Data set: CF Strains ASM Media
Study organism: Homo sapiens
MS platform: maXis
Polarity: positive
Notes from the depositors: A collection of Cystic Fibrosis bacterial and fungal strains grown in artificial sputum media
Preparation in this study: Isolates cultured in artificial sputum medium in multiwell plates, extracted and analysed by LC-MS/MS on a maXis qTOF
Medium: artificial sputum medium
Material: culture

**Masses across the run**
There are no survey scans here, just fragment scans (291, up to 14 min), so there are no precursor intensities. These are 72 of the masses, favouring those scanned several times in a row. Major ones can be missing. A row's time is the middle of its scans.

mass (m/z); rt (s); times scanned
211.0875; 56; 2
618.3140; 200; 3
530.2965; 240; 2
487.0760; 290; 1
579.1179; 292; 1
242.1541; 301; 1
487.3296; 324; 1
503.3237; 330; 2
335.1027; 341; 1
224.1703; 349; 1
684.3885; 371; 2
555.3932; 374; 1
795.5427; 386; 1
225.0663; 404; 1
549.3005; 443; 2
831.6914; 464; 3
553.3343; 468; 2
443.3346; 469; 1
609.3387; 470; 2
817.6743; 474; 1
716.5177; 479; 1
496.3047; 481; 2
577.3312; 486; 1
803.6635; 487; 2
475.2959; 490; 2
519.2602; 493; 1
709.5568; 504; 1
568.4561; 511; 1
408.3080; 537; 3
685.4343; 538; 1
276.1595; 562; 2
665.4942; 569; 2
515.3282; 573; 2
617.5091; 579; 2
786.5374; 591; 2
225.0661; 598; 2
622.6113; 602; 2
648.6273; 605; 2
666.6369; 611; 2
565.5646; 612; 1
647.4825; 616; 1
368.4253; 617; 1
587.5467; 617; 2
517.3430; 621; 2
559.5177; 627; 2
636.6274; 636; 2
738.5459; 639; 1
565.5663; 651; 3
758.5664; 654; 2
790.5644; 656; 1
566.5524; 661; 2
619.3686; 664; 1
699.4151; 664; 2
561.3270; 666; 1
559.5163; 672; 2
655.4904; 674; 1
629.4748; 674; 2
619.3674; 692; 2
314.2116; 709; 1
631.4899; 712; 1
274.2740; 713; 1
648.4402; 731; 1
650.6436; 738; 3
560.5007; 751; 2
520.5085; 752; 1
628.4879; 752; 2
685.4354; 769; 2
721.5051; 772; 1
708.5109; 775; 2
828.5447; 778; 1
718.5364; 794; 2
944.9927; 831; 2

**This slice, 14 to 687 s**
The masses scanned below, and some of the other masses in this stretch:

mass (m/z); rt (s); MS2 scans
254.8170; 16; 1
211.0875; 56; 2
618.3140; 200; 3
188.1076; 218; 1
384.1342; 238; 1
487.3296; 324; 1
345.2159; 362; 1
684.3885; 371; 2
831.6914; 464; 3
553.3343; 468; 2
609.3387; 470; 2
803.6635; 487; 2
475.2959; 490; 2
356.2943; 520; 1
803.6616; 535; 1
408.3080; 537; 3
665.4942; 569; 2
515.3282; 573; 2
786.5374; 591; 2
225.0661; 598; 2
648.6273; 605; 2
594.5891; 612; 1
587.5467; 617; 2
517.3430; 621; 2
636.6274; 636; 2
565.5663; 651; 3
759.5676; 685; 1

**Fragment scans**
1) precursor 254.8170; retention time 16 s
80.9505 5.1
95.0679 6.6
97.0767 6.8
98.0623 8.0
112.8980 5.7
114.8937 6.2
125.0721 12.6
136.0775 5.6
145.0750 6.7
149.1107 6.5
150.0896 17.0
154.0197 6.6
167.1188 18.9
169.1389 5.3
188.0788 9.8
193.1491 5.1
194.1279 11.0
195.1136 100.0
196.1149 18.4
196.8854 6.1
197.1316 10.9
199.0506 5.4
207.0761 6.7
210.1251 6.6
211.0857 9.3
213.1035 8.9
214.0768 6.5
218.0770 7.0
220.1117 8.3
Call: Unknown.

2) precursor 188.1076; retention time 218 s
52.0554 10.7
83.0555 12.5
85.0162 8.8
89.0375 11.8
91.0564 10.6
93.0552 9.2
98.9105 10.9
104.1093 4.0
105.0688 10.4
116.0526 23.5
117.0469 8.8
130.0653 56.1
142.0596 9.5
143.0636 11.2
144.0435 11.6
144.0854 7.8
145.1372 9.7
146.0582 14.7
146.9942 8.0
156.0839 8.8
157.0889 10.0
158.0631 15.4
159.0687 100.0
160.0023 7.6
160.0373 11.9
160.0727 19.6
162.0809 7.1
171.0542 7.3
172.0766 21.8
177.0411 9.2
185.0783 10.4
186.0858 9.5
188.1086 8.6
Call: Ion C12H14NO+, likely [M+H]+ of C12H13NO; structure open. Likely class: Quinolines and derivatives.
Peak formulas, by exact mass: m/z 188.1086 C12H14NO+ precursor | m/z 172.0766 C11H10NO+ loss of CH4 | m/z 144.0435 C9H6NO+ loss of C3H8 | m/z 130.0653 C9H8N+ loss of C3H6O | m/z 105.0688 C8H9+ loss of C4H5NO | m/z 89.0375 C7H5+ loss of C5H9NO
Candidates for C12H13NO [M+H]+, with the chance of each: 2-propylquinolin-4-ol, CCCc1cc(=O)c2ccccc2[nH]1 (0.29) | none of these (0.71)

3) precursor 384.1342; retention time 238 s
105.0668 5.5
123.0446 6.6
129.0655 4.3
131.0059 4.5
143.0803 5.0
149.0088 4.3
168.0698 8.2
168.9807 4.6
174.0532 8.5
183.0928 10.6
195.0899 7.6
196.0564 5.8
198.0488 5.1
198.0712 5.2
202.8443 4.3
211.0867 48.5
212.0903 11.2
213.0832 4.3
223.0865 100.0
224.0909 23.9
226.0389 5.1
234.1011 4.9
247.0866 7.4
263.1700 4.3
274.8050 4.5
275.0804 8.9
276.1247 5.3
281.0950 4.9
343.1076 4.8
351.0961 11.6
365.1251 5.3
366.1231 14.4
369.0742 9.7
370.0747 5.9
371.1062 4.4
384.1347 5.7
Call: Level 4: C16H15FN9O2+.
Peak formulas, by exact mass: m/z 384.1347 C16H15FN9O2+ precursor | m/z 366.1231 C16H13FN9O+ loss of H2O | m/z 343.1076 C14H12FN8O2+ loss of C2H3N | m/z 281.0950 C14H10FN6+ | m/z 129.0655 C5H9N2O2+ | m/z 123.0446 C7H7O2+ | m/z 105.0668 C3H9N2O2+

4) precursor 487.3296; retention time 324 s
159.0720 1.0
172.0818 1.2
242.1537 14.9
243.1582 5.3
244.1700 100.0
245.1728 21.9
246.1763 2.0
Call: Composition C32H43N2O2+; not identified further.
Peak formulas, by exact mass: m/z 244.1700 C16H22NO+ | m/z 242.1537 C16H20NO+

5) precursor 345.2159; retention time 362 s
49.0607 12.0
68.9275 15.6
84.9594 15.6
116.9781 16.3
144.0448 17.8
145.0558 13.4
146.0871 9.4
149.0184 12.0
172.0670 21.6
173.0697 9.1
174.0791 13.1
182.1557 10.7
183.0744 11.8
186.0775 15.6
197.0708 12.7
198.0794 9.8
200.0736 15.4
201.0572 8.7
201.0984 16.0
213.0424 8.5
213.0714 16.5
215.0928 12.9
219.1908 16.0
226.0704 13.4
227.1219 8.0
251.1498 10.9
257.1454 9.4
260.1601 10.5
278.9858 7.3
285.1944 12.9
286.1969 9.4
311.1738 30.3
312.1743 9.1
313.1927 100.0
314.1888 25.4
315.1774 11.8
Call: Candidate ion formulas, none certain: C20H29N2O3+, score 0.08. Neutral losses: C2H4O2 to 285.1944.

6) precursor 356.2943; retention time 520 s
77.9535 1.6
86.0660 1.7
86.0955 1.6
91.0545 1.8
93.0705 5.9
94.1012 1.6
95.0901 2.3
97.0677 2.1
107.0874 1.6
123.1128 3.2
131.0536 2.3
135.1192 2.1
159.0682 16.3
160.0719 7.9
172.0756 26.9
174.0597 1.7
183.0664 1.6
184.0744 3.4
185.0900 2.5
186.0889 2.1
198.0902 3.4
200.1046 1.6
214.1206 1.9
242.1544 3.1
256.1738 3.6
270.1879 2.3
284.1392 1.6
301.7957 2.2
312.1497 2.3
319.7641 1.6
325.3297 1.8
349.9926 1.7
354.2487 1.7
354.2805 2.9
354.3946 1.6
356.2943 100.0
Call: Composition C24H38NO+; not identified further.
Peak formulas, by exact mass: m/z 356.2943 C24H38NO+ precursor | m/z 242.1544 C16H20NO+ | m/z 172.0756 C11H10NO+ | m/z 93.0705 C7H9+ | m/z 91.0545 C7H7+ | m/z 86.0955 C5H12N+

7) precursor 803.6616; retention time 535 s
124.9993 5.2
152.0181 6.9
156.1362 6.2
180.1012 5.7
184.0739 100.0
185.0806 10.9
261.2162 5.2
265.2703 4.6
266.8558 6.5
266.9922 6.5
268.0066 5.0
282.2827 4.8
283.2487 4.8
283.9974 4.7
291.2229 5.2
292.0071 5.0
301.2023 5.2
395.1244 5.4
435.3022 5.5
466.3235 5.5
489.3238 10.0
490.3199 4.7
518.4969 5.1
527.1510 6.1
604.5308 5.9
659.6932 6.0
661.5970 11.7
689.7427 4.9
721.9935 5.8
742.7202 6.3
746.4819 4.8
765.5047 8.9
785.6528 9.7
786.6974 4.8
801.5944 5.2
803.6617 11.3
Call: Composition C45H92N2O7P+; not identified further.
Peak formulas, by exact mass: m/z 803.6617 C45H92N2O7P+ precursor | m/z 785.6528 C45H90N2O6P+ loss of H2O | m/z 261.2162 C13H29N2O3+ | m/z 185.0806 C9H13O4+ | m/z 184.0739 C5H15NO4P+ | m/z 180.1012 C10H14NO2+

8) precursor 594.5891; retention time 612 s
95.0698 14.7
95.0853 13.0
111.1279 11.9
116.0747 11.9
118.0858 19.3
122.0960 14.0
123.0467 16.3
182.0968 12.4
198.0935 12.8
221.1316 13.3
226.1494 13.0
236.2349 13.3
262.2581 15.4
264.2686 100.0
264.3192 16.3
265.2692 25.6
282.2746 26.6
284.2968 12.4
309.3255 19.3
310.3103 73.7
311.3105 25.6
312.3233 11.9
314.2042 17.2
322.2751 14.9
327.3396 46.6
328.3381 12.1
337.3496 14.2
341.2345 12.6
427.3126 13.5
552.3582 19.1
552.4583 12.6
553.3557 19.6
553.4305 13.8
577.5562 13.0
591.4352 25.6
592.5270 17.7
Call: By mass alone: 118.0858 C5H12NO2+, 95.0853 C7H11+.

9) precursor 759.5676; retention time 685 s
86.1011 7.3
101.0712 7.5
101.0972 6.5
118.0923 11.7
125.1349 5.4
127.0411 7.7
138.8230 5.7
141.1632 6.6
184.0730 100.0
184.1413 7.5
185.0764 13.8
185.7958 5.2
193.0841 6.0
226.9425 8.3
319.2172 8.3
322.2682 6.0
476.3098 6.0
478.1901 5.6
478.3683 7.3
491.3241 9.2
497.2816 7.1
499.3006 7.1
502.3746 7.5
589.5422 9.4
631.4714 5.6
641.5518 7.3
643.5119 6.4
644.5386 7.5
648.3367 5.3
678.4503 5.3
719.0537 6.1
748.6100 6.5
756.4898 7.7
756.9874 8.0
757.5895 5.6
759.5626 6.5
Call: Tentative composition C41H80N2O8P+.
Peak formulas, by exact mass: m/z 759.5626 C41H80N2O8P+ precursor | m/z 644.5386 C37H75NO5P+ | m/z 631.4714 C35H68O7P+ | m/z 491.3241 C24H48N2O6P+ | m/z 184.0730 C5H15NO4P+ | m/z 141.1632 C10H21+ | m/z 101.0972 C6H13O+ | m/z 101.0712 C4H9N2O+

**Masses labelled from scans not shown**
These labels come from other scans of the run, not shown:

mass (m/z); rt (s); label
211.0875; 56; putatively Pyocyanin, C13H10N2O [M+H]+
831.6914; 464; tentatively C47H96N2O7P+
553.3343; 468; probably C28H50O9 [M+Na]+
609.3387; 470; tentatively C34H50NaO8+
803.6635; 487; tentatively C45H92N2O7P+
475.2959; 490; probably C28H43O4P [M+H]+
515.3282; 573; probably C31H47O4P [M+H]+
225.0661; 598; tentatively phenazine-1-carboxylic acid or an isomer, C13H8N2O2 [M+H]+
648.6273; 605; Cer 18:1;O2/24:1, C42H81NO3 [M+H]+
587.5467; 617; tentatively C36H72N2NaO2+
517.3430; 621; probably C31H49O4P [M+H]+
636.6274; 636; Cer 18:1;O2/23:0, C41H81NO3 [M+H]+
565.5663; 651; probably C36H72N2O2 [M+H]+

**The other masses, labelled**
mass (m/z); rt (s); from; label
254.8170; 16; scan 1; unassigned
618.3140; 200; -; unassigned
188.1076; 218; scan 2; probably C12H13NO [M+H]+
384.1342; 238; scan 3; C16H15FN9O2+
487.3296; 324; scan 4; C32H43N2O2+
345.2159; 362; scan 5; unassigned
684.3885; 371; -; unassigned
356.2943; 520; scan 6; C24H38NO+
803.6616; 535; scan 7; C45H92N2O7P+
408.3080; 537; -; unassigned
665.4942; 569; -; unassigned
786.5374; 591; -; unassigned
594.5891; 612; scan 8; unassigned
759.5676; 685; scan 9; tentatively C41H80N2O8P+